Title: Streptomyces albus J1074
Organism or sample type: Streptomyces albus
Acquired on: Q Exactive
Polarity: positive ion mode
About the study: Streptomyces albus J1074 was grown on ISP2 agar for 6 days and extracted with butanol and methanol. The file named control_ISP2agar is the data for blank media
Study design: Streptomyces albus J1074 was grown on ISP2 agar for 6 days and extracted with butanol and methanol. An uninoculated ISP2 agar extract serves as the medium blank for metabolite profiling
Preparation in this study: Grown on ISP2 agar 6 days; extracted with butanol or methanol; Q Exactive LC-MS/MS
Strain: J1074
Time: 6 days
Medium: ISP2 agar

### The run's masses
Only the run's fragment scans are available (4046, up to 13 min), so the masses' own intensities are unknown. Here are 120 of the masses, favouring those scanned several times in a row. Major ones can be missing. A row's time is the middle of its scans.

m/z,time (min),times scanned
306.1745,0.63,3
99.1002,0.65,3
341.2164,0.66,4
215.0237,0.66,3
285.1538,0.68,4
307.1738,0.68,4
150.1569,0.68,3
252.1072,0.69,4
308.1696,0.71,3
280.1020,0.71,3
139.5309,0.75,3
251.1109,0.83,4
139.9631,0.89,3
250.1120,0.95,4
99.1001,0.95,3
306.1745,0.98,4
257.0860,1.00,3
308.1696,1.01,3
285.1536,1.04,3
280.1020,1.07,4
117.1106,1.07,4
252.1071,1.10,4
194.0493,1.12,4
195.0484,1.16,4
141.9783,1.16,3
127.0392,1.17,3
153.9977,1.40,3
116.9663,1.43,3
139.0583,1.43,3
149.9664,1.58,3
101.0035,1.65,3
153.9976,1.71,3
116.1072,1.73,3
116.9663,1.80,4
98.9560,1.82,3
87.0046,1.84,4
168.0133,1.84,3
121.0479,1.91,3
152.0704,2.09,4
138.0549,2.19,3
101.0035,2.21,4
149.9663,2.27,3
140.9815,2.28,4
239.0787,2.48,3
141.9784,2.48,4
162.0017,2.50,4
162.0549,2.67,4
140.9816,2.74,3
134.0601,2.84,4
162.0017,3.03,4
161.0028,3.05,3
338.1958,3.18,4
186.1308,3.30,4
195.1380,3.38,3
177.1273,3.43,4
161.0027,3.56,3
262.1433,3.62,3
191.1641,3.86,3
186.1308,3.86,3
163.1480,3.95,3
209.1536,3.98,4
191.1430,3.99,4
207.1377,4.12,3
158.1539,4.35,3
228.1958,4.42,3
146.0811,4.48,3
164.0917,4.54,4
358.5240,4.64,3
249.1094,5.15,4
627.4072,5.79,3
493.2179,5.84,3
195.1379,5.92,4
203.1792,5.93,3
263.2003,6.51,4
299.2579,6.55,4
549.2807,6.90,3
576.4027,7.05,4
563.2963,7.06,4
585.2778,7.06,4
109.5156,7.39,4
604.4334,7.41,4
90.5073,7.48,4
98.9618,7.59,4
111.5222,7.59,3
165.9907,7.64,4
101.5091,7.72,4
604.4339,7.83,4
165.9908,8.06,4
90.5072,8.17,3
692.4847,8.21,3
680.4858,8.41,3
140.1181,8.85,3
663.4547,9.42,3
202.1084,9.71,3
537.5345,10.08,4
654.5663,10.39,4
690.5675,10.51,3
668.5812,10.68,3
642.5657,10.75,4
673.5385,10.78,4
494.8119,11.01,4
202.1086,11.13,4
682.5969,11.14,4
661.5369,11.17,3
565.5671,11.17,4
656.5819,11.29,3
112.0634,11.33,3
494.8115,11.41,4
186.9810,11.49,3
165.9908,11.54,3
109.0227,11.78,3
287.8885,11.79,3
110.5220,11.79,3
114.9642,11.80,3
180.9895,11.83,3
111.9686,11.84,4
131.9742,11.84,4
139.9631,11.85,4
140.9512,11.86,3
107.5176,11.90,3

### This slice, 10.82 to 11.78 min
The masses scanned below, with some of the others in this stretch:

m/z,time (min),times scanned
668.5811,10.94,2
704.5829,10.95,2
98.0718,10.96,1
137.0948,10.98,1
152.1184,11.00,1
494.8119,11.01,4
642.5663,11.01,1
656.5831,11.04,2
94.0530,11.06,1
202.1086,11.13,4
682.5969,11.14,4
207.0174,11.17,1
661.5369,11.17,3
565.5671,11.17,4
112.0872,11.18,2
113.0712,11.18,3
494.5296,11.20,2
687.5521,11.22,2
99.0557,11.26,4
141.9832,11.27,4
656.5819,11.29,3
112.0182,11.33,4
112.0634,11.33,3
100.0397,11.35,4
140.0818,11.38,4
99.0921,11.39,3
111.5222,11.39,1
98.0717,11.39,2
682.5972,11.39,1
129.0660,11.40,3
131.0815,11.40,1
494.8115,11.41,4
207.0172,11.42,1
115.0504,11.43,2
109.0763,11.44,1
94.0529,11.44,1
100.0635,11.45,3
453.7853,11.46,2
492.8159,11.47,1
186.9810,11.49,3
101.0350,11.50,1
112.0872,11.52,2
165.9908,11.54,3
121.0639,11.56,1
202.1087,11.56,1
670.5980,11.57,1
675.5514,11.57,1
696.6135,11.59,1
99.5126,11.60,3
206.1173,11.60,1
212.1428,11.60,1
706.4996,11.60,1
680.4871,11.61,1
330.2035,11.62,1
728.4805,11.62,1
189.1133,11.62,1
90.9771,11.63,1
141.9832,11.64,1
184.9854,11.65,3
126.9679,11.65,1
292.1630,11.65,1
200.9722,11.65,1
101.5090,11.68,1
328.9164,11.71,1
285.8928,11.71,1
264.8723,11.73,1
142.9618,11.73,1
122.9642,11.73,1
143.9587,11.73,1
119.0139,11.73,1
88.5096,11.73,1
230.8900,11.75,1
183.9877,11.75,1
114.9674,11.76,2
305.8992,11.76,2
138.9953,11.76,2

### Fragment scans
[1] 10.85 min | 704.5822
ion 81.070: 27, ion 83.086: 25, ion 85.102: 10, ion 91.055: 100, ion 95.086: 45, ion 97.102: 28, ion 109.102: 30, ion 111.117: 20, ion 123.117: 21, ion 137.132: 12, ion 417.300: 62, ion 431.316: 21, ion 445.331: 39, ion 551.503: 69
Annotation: C43H78NO6+; most likely C43H74O6 as [M+NH4]+. No structure assigned. Confidence 0.97. Class: Glycerolipids.
Peaks: 81.070 C6H9+; 83.086 C6H11+; 85.102 C6H13+; 91.055 C7H7+; 95.086 C7H11+; 97.102 C7H13+; 109.102 C8H13+; 111.117 C8H15+; 123.117 C9H15+; 137.132 C10H17+; 417.300 C26H41O4+; 431.316 C27H43O4+; 445.331 C28H45O4+; 551.503 C35H67O4+
Structure candidates for C43H74O6 [M+NH4]+, most likely first: CCCCCCCCCCCCCCCC(=O)OCC(COC(=O)CCCCCCCCCCCCCCC)OC(=O)Cc1ccccc1, p=0.29; CCCCCCCCCCCCCCCC(=O)OCC(COC(=O)Cc1ccccc1)OC(=O)CCCCCCCCCCCCCCC (in silico), p=0.09; none of these, p=0.62

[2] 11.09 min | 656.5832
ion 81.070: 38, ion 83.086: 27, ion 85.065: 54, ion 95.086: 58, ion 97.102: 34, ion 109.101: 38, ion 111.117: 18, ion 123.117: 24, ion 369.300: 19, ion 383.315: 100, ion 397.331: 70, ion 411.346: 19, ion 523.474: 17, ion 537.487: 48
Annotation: triacylglycerol; TG 36:0; C39H74O6; [M+NH4]+.
Peaks: 81.070 C6H9+; 83.086 C6H11+; 85.065 C5H9O+; 95.086 C7H11+; 97.102 C7H13+; 109.101 C8H13+; 111.117 C8H15+; 123.117 C9H15+; 369.300 C22H41O4+; 383.315 C23H43O4+; 397.331 C24H45O4+; 523.474 C33H63O4+; 537.487 C34H65O4+

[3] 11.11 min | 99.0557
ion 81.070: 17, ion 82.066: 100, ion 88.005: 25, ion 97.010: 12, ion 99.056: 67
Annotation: Not annotated.

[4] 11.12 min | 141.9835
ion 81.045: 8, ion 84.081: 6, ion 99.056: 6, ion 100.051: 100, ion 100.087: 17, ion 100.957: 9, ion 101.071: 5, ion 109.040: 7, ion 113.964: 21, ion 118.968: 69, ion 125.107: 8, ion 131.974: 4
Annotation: No annotation.

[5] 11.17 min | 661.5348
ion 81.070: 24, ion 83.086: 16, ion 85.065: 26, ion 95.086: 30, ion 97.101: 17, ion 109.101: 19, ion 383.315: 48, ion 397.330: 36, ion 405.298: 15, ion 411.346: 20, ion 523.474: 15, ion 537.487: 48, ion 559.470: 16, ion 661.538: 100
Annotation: Best ion formula, uncertain: C39H74NaO6+.
Peaks: 81.070 C6H9+; 83.086 C6H11+; 85.065 C5H9O+; 95.086 C7H11+; 97.101 C7H13+; 109.101 C8H13+; 397.330 C22H46NaO4+; 405.298 C23H42NaO4+; 411.346 C23H48NaO4+; 523.474 C33H63O4+; 559.470 C34H64NaO4+; 661.538 C39H74NaO6+ (precursor)

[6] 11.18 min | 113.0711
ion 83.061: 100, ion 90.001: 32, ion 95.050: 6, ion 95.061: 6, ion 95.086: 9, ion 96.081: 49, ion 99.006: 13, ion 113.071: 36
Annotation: C5H9N2O+; most likely C5H8N2O as [M+H]+. No structure assigned. Confidence 0.85.
Peaks: 83.061 C4H7N2+ loss of CH2O; 95.061 C5H7N2+ loss of H2O; 113.071 C5H9N2O+ (precursor)
Structure candidates for C5H8N2O [M+H]+, most likely first: (1-methylpyrazol-4-yl)methanol, Cn1cc(CO)cn1, p=0.07; 2H-pyrimidin-1-ylmethanol, OCN1C=CC=NC1, p=0.05; (2-methylpyrazol-3-yl)methanol, Cn1nccc1CO, p=0.04; (4-methylpyrazol-1-yl)methanol, Cc1cnn(CO)c1, p=0.04; none of these, p=0.80

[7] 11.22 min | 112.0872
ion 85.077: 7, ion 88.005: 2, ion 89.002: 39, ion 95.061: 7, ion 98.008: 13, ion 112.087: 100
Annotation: C5H10N3+; most likely C5H9N3 as [M+H]+. No structure assigned.

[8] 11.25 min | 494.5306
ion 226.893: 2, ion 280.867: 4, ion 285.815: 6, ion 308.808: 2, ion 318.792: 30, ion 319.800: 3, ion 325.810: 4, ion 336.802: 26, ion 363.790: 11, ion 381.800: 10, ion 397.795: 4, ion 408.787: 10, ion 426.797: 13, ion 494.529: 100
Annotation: Likely inorganic or metal-containing ion. Confidence 0.80.

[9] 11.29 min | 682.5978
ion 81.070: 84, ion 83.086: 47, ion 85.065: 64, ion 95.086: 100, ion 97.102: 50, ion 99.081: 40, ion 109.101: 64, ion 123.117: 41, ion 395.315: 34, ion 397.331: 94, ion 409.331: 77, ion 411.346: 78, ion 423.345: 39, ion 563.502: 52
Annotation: Lipid: TG 38:1 (C41H76O6, [M+NH4]+).
Peaks: 81.070 C6H9+; 83.086 C6H11+; 85.065 C5H9O+; 95.086 C7H11+; 97.102 C7H13+; 99.081 C6H11O+; 109.101 C8H13+; 123.117 C9H15+; 395.315 C24H43O4+; 397.331 C24H45O4+; 409.331 C25H45O4+

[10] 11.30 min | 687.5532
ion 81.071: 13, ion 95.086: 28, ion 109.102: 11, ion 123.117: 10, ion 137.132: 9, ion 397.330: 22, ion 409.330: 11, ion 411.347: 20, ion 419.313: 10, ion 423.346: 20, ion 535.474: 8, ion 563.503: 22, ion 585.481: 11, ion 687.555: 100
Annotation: Comes out with scan 9, and together they fit one molecule, C41H76O6, as [M+NH4]+ there and [M+Na]+ here. That would make the ion C41H76NaO6+.
Peaks: 81.071 C6H9+; 95.086 C7H11+; 109.102 C8H13+; 123.117 C9H15+; 137.132 C10H17+; 397.330 C22H46NaO4+; 409.330 C23H46NaO4+; 411.347 C25H47O4+; 419.313 C24H44NaO4+; 423.346 C24H48NaO4+; 535.474 C34H63O4+; 687.555 C41H76NaO6+ (precursor)

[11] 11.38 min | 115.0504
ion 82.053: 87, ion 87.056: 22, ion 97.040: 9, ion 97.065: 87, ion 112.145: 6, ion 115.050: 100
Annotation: Best ion formula, uncertain: C4H7N2O2+.

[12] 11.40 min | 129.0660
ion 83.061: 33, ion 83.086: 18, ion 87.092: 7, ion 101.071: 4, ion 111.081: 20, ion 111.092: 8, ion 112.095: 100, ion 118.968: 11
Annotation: Best ion formula, uncertain: C5H9N2O2+. Some main peaks are unassigned, so the spectrum may be mixed.

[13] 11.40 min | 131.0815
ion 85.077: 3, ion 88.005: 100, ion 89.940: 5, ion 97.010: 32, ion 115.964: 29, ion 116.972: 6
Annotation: Best ion formula, uncertain: C5H11N2O2+. This ion alone may not settle the call. Some main peaks are unassigned, so the spectrum may be mixed.

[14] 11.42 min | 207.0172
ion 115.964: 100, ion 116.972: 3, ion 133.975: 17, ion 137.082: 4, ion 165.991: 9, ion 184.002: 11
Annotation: Likely inorganic or metal-containing ion. Confidence 0.80.

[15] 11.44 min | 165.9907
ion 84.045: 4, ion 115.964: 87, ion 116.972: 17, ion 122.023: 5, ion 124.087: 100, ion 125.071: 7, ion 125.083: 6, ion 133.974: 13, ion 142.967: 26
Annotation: Not annotated.

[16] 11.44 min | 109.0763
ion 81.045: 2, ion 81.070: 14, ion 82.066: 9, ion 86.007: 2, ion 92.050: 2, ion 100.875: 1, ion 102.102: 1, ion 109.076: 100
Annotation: C6H9N2+; most likely C6H8N2 as [M+H]+. No structure assigned.

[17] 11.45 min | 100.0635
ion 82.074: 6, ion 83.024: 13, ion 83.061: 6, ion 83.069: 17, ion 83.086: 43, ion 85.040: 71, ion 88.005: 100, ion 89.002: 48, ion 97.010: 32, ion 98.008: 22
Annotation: Low-mass fragments fit 85.040 C3H5N2O+, 83.061 C4H7N2+.

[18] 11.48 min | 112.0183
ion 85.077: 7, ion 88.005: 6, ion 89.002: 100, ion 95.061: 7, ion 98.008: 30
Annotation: Unassigned.

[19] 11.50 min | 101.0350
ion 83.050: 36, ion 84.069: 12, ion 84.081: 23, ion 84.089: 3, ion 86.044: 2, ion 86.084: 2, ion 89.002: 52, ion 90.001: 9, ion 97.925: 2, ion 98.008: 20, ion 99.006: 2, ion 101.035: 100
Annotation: No confident match or formula.

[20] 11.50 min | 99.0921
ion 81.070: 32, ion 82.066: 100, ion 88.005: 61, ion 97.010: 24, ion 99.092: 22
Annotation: Best ion formula, uncertain: C5H11N2+.

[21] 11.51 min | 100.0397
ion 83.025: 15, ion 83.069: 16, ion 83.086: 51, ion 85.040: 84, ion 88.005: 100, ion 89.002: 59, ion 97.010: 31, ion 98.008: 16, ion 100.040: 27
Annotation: Unknown.

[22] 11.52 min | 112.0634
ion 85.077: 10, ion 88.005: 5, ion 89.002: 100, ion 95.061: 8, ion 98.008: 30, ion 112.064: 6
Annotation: Low-mass fragments fit 95.061 C5H7N2+.

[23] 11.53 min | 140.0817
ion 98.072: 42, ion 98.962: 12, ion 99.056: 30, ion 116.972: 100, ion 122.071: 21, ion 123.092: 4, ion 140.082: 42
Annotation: Composition C6H10N3O+; not identified further.

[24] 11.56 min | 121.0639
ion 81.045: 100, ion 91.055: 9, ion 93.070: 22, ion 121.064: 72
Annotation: Neutral losses: CO to 93.070. Low-mass fragments fit 93.070 C7H9+, 91.055 C7H7+, 81.045 C4H5N2+.

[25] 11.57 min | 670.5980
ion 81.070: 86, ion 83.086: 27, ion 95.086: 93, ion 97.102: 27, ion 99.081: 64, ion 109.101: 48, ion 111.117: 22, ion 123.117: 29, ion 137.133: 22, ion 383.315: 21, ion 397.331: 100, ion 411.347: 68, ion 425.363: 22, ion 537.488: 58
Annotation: triacylglycerol; TG 37:0; C40H76O6; [M+NH4]+.
Peaks: 81.070 C6H9+; 83.086 C6H11+; 95.086 C7H11+; 97.102 C7H13+; 99.081 C6H11O+; 109.101 C8H13+; 111.117 C8H15+; 123.117 C9H15+; 137.133 C10H17+; 383.315 C23H43O4+; 397.331 C24H45O4+; 411.347 C25H47O4+; 425.363 C26H49O4+; 537.488 C34H65O4+

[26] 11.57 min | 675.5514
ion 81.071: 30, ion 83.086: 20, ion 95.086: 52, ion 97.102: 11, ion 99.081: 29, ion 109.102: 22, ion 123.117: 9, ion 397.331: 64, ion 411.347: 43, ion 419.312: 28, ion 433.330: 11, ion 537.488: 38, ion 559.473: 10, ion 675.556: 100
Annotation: Comes out with scan 25, and together they fit one molecule, C40H76O6, as [M+NH4]+ there and [M+Na]+ here. So this ion is probably C40H76NaO6+.
Peaks: 81.071 C6H9+; 83.086 C6H11+; 95.086 C7H11+; 97.102 C7H13+; 99.081 C6H11O+; 109.102 C8H13+; 123.117 C9H15+; 411.347 C25H47O4+; 433.330 C25H46NaO4+; 559.473 C34H64NaO4+; 675.556 C40H76NaO6+ (precursor)

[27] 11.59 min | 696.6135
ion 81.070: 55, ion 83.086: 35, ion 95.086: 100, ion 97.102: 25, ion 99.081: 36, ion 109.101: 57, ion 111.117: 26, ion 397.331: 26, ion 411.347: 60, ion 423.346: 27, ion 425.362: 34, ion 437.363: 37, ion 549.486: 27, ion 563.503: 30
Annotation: triacylglycerol; TG 39:1; C42H78O6; [M+NH4]+.
Peaks: 81.070 C6H9+; 83.086 C6H11+; 95.086 C7H11+; 97.102 C7H13+; 99.081 C6H11O+; 109.101 C8H13+; 111.117 C8H15+; 397.331 C24H45O4+; 411.347 C25H47O4+; 423.346 C26H47O4+; 425.362 C26H49O4+; 437.363 C27H49O4+; 563.503 C36H67O4+

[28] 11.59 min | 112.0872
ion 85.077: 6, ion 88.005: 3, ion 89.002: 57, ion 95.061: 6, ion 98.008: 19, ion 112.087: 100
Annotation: C5H10N3+; most likely C5H9N3 as [M+H]+. No structure assigned.

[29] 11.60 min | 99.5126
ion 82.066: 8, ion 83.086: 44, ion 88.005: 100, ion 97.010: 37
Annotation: No annotation.

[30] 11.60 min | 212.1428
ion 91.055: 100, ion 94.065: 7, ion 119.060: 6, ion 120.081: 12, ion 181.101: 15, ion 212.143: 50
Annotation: [M+H]+ of C15H17N; a weak lead is dibemethine, CN(Cc1ccccc1)Cc1ccccc1 or something close to it. Confidence 0.51. Class: Benzene and substituted derivatives.
Peaks: 91.055 C7H7+; 94.065 C6H8N+; 120.081 C8H10N+ loss of C7H8; 181.101 C14H13+ loss of CH5N; 212.143 C15H18N+ (precursor)
Structure candidates for C15H17N [M+H]+, most likely first: dibemethine, CN(Cc1ccccc1)Cc1ccccc1, p=0.45; none of these, p=0.55

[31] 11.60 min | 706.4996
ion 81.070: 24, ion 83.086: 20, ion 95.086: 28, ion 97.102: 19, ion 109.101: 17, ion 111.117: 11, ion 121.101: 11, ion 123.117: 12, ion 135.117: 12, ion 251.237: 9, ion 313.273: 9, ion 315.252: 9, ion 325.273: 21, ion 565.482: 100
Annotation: Neutral losses: C2H8NO4P to 565.482. Low-mass fragments fit 135.117 C10H15+, 123.117 C9H15+, 121.101 C9H13+, 111.117 C8H15+, 109.101 C8H13+, 97.102 C7H13+, 95.086 C7H11+, 83.086 C6H11+, 81.070 C6H9+.

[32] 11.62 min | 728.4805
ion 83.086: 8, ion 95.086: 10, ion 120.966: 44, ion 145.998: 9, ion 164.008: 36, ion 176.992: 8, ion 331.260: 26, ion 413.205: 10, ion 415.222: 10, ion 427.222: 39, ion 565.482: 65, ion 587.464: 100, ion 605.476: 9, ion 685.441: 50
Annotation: Neutral losses: C2H8NO4P to 587.464. Low-mass fragments fit 95.086 C7H11+, 83.086 C6H11+.

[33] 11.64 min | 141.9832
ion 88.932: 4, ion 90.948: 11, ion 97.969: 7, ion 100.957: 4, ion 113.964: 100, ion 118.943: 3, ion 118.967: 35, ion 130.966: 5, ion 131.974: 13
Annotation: Likely inorganic or metal-containing ion. Confidence 0.80.

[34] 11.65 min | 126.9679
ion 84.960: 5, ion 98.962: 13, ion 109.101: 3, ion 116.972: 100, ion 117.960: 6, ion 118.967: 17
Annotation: Likely inorganic or metal-containing ion. Confidence 0.80.

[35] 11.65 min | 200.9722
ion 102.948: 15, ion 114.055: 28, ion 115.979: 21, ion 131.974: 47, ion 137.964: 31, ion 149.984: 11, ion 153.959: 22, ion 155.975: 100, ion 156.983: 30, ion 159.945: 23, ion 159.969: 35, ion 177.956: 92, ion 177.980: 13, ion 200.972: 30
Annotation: Likely inorganic or metal-containing ion. Confidence 0.80.

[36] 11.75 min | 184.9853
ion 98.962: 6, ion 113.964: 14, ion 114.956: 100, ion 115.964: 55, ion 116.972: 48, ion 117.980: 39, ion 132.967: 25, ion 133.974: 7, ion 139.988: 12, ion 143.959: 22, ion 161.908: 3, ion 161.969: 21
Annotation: Likely inorganic or metal-containing ion. Confidence 0.80.

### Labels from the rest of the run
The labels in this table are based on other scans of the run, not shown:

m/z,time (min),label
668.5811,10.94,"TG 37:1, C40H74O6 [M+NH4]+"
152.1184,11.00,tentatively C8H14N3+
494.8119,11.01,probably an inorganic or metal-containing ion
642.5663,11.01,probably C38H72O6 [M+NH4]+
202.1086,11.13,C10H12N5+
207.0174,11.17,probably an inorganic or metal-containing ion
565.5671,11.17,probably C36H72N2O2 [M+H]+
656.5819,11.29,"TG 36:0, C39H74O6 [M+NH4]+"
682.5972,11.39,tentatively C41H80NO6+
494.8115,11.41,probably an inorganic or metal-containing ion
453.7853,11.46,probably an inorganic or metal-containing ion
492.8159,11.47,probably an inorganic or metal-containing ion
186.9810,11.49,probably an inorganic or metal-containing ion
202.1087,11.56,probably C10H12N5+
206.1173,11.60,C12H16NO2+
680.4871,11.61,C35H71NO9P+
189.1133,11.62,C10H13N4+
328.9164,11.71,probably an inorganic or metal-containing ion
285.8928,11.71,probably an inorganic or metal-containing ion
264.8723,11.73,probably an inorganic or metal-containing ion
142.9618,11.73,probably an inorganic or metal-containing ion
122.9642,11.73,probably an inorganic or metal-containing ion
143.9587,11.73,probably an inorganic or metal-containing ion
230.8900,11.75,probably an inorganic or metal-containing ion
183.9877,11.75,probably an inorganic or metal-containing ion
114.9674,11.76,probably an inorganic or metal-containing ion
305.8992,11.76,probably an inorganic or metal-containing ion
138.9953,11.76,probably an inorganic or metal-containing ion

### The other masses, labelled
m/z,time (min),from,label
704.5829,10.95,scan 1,probably C43H74O6 [M+NH4]+
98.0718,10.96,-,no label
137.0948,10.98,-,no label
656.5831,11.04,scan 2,"TG 36:0, C39H74O6 [M+NH4]+"
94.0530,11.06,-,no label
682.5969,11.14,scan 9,"TG 38:1, C41H76O6 [M+NH4]+"
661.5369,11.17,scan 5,tentatively C39H74NaO6+
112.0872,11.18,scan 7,probably C5H9N3 [M+H]+
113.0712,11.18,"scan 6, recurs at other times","probably C5H8N2O [M+H]+ (perhaps background, or a peak's tail)"
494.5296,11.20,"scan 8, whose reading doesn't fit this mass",no label
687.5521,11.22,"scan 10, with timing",probably [M+Na]+ of the molecule that gives 682.5969 (TG 38:1)
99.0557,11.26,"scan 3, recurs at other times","no label (perhaps background, or a peak's tail)"
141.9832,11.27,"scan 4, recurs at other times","no label (perhaps background, or a peak's tail)"
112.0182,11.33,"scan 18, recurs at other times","no label (perhaps background, or a peak's tail)"
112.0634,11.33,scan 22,no label
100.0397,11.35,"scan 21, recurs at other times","no label (perhaps background, or a peak's tail)"
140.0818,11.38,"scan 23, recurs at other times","probably C6H10N3O+ (perhaps background, or a peak's tail)"
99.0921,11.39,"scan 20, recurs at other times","tentatively C5H11N2+ (perhaps background, or a peak's tail)"
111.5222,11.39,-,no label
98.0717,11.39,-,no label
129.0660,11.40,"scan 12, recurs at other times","tentatively C5H9N2O2+ (the spectrum may be mixed) (perhaps background, or a peak's tail)"
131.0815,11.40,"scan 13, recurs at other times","tentatively C5H11N2O2+ (the spectrum may be mixed) (perhaps background, or a peak's tail)"
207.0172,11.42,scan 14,probably an inorganic or metal-containing ion
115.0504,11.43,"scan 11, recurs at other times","tentatively C4H7N2O2+ (perhaps background, or a peak's tail)"
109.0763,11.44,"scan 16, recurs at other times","probably C6H8N2 [M+H]+ (perhaps background, or a peak's tail)"
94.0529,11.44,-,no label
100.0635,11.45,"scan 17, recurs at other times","no label (perhaps background, or a peak's tail)"
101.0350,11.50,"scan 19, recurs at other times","no label (perhaps background, or a peak's tail)"
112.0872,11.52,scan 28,probably C5H9N3 [M+H]+
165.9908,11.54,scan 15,no label
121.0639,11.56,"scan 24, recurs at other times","no label (perhaps background, or a peak's tail)"
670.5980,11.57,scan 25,"TG 37:0, C40H76O6 [M+NH4]+"
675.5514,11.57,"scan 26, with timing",probably [M+Na]+ of the molecule that gives 670.5980 (TG 37:0)
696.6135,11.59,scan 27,"TG 39:1, C42H78O6 [M+NH4]+"
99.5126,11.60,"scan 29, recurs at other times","no label (perhaps background, or a peak's tail)"
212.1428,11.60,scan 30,"tentatively dibemethine or an isomer, C15H17N [M+H]+"
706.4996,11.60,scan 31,no label
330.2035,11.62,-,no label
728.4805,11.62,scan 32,no label
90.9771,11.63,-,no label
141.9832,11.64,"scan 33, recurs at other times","probably an inorganic or metal-containing ion (perhaps background, or a peak's tail)"
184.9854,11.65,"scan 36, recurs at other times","probably an inorganic or metal-containing ion (perhaps background, or a peak's tail)"
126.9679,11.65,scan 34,probably an inorganic or metal-containing ion
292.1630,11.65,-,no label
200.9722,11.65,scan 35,probably an inorganic or metal-containing ion
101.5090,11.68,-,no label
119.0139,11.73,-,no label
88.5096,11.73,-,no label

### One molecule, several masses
- At 11.14 min, 2 masses probably come from one molecule, TG 38:1 (C41H76O6): 682.5969 [M+NH4]+ and 687.5521 [M+Na]+.
- At 11.57 min, 2 masses probably come from one molecule, TG 37:0 (C40H76O6): 670.5980 [M+NH4]+ and 675.5514 [M+Na]+.